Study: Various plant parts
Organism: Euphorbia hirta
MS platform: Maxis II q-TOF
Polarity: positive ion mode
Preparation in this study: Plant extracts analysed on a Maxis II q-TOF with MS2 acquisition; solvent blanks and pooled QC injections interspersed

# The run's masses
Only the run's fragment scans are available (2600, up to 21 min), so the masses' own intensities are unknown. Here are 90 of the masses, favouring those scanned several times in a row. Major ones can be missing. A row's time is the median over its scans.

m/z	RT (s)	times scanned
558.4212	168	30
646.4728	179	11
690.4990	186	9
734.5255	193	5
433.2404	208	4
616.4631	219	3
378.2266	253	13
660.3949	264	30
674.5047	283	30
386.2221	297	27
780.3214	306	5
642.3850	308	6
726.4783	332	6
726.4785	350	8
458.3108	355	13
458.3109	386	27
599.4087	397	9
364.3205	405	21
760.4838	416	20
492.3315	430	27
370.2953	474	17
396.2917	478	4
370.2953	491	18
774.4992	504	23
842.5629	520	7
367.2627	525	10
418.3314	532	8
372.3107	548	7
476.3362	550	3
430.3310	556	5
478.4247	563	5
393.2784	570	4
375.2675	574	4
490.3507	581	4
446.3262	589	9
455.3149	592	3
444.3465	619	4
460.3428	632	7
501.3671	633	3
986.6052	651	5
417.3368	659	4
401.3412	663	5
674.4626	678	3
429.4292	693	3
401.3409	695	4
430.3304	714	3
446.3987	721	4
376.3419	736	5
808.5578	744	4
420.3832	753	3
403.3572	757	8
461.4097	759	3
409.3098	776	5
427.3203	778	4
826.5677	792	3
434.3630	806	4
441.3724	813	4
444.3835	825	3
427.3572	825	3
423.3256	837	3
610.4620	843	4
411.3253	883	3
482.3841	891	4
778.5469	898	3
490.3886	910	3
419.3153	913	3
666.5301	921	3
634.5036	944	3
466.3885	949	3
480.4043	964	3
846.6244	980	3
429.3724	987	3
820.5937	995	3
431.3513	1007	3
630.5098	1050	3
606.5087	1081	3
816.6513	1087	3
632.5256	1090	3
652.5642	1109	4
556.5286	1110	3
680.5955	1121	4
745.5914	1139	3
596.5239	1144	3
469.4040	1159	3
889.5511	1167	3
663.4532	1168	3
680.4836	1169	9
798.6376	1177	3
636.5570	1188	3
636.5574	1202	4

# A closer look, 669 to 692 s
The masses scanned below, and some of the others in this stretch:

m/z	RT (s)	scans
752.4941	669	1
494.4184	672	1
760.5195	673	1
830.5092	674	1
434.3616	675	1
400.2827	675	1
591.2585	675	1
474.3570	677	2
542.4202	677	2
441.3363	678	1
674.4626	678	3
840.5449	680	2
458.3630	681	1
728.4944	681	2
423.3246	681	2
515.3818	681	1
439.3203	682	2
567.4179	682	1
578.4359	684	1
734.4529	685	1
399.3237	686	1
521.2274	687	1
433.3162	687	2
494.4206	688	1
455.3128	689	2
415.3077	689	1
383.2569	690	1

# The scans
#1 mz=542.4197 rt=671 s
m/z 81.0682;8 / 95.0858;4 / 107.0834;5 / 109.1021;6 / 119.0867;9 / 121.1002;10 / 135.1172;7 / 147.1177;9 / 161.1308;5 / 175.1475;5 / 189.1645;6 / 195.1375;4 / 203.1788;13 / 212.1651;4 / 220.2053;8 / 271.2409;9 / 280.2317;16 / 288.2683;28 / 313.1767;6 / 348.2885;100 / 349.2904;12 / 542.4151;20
Best ion formula, uncertain: C34H56NO4+. Estimated probability 0.64.
Peak assignments: 95.0858 = C7H11+; 175.1475 = C13H19+; 195.1375 = C12H19O2+; 203.1788 = C15H23+; 220.2053 = C15H26N+; 271.2409 = C20H31+; 288.2683 = C20H34N+; 348.2885 = C22H38NO2+; 542.4151 = precursor

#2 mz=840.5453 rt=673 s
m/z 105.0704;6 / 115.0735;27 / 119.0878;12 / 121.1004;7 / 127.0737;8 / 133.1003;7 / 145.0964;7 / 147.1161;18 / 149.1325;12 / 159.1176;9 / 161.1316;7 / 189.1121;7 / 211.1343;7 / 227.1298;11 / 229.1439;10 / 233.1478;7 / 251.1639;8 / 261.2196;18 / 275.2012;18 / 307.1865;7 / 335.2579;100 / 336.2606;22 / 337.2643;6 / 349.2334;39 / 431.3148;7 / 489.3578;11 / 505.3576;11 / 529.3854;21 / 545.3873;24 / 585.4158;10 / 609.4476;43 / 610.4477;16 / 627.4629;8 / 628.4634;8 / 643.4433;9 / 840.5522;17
Best ion formula, uncertain: C45H78NO13+. Estimated probability 0.56.
Peak assignments: 105.0704 = C8H9+; 147.1161 = C11H15+; 189.1121 = C9H17O4+; 227.1298 = C15H17NO+•; 229.1439 = C12H21O4+; 251.1639 = C15H23O3+; 261.2196 = C18H29O+; 335.2579 = C21H35O3+; 431.3148 = C27H43O4+; 489.3578 = C30H49O5+; 529.3854 = C33H53O5+; 585.4158 = C36H57O6+; 628.4634 = C31H66NO11+; 840.5522 = precursor

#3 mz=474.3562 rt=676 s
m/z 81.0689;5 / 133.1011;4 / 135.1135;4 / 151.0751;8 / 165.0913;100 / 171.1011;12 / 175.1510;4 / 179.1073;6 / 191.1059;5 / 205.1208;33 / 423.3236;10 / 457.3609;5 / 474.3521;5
C29H48NO4+; most likely C29H44O4 as [M+NH4]+. No structure assigned. Estimated probability 0.92. Class: Prenol lipids.
Peak assignments: 81.0689 = C6H9+; 151.0751 = C9H11O2+; 165.0913 = C10H13O2+; 171.1011 = C9H15O3+; 191.1059 = C12H15O2+; 205.1208 = C13H17O2+; 474.3521 = precursor
Structure candidates for C29H44O4 [M+NH4]+, most likely first: CC(=CCCC(C)=CCCC1(C)CCc2c(C)c(O)c(C)c(C)c2O1)CCC=C(CO)CO 15%; not listed 85%

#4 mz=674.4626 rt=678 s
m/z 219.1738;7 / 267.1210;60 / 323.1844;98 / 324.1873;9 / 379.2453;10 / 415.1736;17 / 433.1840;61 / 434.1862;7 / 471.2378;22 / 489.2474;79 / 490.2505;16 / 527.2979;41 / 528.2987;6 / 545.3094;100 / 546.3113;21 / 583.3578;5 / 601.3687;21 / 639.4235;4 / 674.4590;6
[M+NH4]+ of C39H60O8; a weak lead is CC(C)(C)c1cc(CCC(=O)OCC(CO)(CO)COC(=O)CCc2cc(C(C)(C)C)c(O)c(C(C)(C)C)c2)cc(C(C)(C)C)c1O or something close to it. Estimated probability 0.52. Class: Benzene and substituted derivatives.
Peak assignments: 219.1738 = C15H23O+; 267.1210 = C14H19O5+; 323.1844 = C18H27O5+; 433.1840 = C23H29O8+; 489.2474 = C27H37O8+; 545.3094 = C31H45O8+; 639.4235 = C39H59O7+; 674.4590 = precursor
Structure candidates for C39H60O8 [M+NH4]+, most likely first: CC(C)(C)c1cc(CCC(=O)OCC(CO)(CO)COC(=O)CCc2cc(C(C)(C)C)c(O)c(C(C)(C)C)c2)cc(C(C)(C)C)c1O 43%; not listed 57%

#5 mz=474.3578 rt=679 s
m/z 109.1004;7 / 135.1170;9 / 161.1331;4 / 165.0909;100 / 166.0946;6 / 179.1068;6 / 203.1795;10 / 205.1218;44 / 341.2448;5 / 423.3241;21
C29H48NO4+; most likely C29H44O4 as [M+NH4]+. No structure assigned. Estimated probability 0.93. Class: Prenol lipids.
Peak assignments: 109.1004 = C8H13+; 165.0909 = C10H13O2+; 179.1068 = C11H15O2+; 203.1795 = C15H23+; 205.1218 = C13H17O2+
Structure candidates for C29H44O4 [M+NH4]+, most likely first: CC(=CCCC(C)=CCCC1(C)CCc2c(C)c(O)c(C)c(C)c2O1)CCC=C(CO)CO 15%; not listed 85%

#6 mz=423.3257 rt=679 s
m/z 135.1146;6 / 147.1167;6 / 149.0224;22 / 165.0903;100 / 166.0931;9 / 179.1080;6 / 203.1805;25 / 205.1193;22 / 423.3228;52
Best ion formula, uncertain: C29H43O2+. May be an in-source fragment. Estimated probability 0.79.
Peak assignments: 147.1167 = C11H15+; 165.0903 = C10H13O2+; 423.3228 = precursor

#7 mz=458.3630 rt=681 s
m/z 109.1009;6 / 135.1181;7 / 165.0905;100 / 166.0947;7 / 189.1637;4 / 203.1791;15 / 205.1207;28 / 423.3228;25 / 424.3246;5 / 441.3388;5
Best ion formula, uncertain: C29H48NO3+. Another ion of the same compound would help confirm this. Estimated probability 0.73.
Peak assignments: 109.1009 = C8H13+; 165.0905 = C10H13O2+; 189.1637 = C14H21+; 203.1791 = C15H23+

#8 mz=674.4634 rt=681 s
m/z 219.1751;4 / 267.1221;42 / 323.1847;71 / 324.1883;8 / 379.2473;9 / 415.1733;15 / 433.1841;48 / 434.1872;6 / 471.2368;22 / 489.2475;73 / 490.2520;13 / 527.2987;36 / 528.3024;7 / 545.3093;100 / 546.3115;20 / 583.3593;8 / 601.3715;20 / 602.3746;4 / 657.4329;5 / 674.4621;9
[M+NH4]+ of C39H60O8; a weak lead is CC(C)(C)c1cc(CCC(=O)OCC(CO)(CO)COC(=O)CCc2cc(C(C)(C)C)c(O)c(C(C)(C)C)c2)cc(C(C)(C)C)c1O or something close to it. Estimated probability 0.52. Class: Benzene and substituted derivatives.
Peak assignments: 267.1221 = C14H19O5+; 323.1847 = C18H27O5+; 379.2473 = C22H35O5+; 433.1841 = C23H29O8+; 489.2475 = C27H37O8+; 545.3093 = C31H45O8+; 601.3715 = C35H53O8+; 657.4329 = C39H61O8+; 674.4621 = precursor
Structure candidates for C39H60O8 [M+NH4]+, most likely first: CC(C)(C)c1cc(CCC(=O)OCC(CO)(CO)COC(=O)CCc2cc(C(C)(C)C)c(O)c(C(C)(C)C)c2)cc(C(C)(C)C)c1O 43%; not listed 57%

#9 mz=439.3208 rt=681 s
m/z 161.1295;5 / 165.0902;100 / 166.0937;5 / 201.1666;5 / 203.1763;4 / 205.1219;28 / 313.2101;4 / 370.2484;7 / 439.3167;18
Ion formula C29H43O3+; adduct and structure open. Estimated probability 1.00.
Peak assignments: 165.0902 = C10H13O2+; 205.1219 = C13H17O2+; 439.3167 = precursor

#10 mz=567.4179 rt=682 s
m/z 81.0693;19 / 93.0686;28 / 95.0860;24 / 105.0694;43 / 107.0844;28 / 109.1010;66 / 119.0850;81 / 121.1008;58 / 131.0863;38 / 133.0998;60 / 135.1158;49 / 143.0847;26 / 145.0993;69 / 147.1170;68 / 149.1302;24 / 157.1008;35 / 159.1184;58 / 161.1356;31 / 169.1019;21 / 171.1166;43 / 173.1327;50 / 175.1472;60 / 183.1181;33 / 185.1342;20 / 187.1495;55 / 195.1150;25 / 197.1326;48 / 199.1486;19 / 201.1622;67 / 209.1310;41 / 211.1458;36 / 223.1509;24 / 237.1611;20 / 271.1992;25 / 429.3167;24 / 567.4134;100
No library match. No formula scored well. By mass alone: 173.1327 C13H17+, 171.1166 C13H15+, 157.1008 C12H13+, 147.1170 C11H15+, 143.0847 C11H11+, 119.0850 C9H11+, 109.1010 C8H13+, 105.0694 C8H9+, 81.0693 C6H9+.

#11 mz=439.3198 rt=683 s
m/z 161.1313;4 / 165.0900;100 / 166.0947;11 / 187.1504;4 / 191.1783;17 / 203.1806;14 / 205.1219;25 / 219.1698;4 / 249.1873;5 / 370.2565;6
Best ion formula, uncertain: C29H43O3+. Another ion of the same compound would help confirm this. Estimated probability 0.81.
Peak assignments: 165.0900 = C10H13O2+; 191.1783 = C14H23+; 205.1219 = C13H17O2+

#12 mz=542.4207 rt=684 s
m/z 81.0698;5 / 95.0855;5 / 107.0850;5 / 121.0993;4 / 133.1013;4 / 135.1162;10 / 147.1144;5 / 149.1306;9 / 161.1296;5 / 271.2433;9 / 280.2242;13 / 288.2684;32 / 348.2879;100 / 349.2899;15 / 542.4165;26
Best ion formula, uncertain: C34H56NO4+. Estimated probability 0.64.
Peak assignments: 81.0698 = C6H9+; 95.0855 = C7H11+; 107.0850 = C8H11+; 288.2684 = C20H34N+; 348.2879 = C22H38NO2+; 542.4165 = precursor

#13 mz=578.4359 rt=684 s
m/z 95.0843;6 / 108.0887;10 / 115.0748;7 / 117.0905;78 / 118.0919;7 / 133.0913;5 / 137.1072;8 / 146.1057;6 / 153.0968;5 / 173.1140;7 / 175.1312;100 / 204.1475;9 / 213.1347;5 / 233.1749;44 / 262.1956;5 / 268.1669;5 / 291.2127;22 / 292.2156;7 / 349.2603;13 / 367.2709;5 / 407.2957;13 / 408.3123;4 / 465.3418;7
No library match. No formula scored well. By mass alone: 137.1072 C8H13N2+, 117.0905 C6H13O2+, 115.0748 C6H11O2+.

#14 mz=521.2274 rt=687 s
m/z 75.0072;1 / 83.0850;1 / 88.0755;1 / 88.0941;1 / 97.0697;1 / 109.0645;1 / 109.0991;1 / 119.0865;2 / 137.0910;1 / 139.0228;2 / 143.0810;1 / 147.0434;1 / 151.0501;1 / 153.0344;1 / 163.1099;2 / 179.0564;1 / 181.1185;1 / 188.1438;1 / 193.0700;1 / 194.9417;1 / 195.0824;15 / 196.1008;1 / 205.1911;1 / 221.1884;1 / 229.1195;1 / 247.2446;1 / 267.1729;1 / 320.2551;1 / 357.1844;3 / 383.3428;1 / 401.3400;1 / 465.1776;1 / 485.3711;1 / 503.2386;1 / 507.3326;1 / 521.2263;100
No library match. No formula scored well. By mass alone: 143.0810 C6H11N2O2+, 109.0645 C7H9O+, 83.0850 C6H11+, 75.0072 C2H3O3+.

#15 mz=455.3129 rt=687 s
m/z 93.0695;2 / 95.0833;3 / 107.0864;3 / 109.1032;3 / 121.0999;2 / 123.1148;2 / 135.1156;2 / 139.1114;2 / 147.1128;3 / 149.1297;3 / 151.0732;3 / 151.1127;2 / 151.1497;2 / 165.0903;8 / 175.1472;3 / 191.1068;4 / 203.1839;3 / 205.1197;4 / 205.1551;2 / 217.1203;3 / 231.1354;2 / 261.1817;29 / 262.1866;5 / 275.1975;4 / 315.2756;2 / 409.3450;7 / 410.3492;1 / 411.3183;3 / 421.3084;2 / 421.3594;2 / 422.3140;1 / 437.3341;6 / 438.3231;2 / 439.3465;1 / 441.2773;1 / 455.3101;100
Best ion formula, uncertain: C27H44NaO4+. Estimated probability 0.58. Class: Steroids and steroid derivatives.
Peak assignments: 93.0695 = C7H9+; 139.1114 = C9H15O+; 151.0732 = C7H12NaO2+; 165.0903 = C10H13O2+; 175.1472 = C13H19+; 191.1068 = C12H15O2+; 205.1197 = C11H18NaO2+; 205.1551 = C12H22NaO+; 217.1203 = C12H18NaO2+; 231.1354 = C13H20NaO2+; 261.1817 = C15H26NaO2+; 275.1975 = C16H28NaO2+; 455.3101 = precursor
Structure candidates for C27H44O4 [M+Na]+, most likely first: 1alpha,23S,25-trihydroxycholecalciferol, C=C1C(=CC=C2CCCC3(C)C2CCC3C(C)CC(O)CC(C)(C)O)CC(O)CC1O 6%; Calcitetrol, C=C1C(=CC=C2CCCC3(C)C2CCC3C(C)CCC(O)C(C)(C)O)CC(O)CC1O 5%; not listed 89%

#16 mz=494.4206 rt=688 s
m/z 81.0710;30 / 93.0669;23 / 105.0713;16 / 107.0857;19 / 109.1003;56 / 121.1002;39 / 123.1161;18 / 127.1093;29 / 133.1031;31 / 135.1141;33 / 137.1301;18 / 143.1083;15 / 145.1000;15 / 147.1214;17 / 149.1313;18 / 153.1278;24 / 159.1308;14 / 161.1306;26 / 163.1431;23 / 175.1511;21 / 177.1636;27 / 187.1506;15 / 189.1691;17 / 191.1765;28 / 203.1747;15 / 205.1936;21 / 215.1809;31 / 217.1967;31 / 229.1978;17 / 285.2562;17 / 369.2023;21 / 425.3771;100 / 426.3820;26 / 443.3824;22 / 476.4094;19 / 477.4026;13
Best ion formula, uncertain: C30H56NO4+. Another ion of the same compound would help confirm this.

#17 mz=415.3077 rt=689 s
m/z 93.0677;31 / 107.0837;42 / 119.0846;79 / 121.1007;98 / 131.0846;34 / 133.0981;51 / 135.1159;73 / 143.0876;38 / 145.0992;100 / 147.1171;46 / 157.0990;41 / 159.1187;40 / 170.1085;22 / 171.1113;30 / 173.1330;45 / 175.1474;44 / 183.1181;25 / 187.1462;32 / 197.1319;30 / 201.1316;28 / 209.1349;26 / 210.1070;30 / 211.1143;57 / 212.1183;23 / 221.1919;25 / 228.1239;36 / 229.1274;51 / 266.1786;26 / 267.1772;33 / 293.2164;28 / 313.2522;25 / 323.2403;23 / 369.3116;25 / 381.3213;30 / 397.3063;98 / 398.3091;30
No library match. No formula scored well. By mass alone: 147.1171 C11H15+, 131.0846 C10H11+, 119.0846 C9H11+.

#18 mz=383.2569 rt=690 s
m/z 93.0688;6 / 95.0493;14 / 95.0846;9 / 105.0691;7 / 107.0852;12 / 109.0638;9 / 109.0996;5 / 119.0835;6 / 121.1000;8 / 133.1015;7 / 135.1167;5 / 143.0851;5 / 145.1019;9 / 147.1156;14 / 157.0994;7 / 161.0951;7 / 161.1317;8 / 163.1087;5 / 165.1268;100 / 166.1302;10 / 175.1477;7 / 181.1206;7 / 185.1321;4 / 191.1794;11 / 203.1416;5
Ion formula C25H35O3+; adduct and structure open. Estimated probability 0.91.
Peak assignments: 93.0688 = C7H9+; 95.0493 = C6H7O+; 95.0846 = C7H11+; 105.0691 = C8H9+; 107.0852 = C8H11+; 109.0638 = C7H9O+; 143.0851 = C11H11+; 147.1156 = C11H15+; 161.0951 = C11H13O+; 165.1268 = C11H17O+; 175.1477 = C13H19+; 185.1321 = C14H17+; 191.1794 = C14H23+

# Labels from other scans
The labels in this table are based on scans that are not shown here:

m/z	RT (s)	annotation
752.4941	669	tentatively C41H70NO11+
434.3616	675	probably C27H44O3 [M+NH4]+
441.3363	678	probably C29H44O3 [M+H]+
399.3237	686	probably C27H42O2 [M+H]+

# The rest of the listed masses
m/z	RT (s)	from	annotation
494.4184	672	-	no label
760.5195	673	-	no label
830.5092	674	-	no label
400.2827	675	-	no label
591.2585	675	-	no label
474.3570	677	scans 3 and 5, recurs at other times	probably C29H44O4 [M+NH4]+ (perhaps background, or a peak's tail)
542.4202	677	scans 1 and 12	tentatively C34H56NO4+
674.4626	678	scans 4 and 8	tentatively CC(C)(C)c1cc(CCC(=O)OCC(CO)(CO)COC(=O)CCc2cc(C(C)(C)C)c(O)c(C(C)(C)C)c2)cc(C(C)(C)C)c1O or an isomer, C39H60O8 [M+NH4]+, usually a lab contaminant
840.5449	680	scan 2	tentatively C45H78NO13+
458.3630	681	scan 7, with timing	probably [M+NH4]+ of the molecule that gives 441.3363 (C29H44O3)
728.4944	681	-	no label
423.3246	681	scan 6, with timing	probably [M+H-H2O]+ of the molecule that gives 441.3363 (C29H44O3)
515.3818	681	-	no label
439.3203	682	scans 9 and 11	C29H43O3+
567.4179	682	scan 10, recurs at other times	no label (perhaps background, or a peak's tail)
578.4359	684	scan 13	no label
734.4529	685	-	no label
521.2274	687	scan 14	no label
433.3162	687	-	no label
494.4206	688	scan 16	tentatively C30H56NO4+
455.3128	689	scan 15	tentatively C27H44NaO4+
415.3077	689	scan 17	no label
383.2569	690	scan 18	C25H35O3+

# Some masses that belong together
- At 678 s, 3 masses probably come from one molecule, C29H44O3: 441.3363 [M+H]+, 458.3630 [M+NH4]+ and 423.3246 [M+H-H2O]+.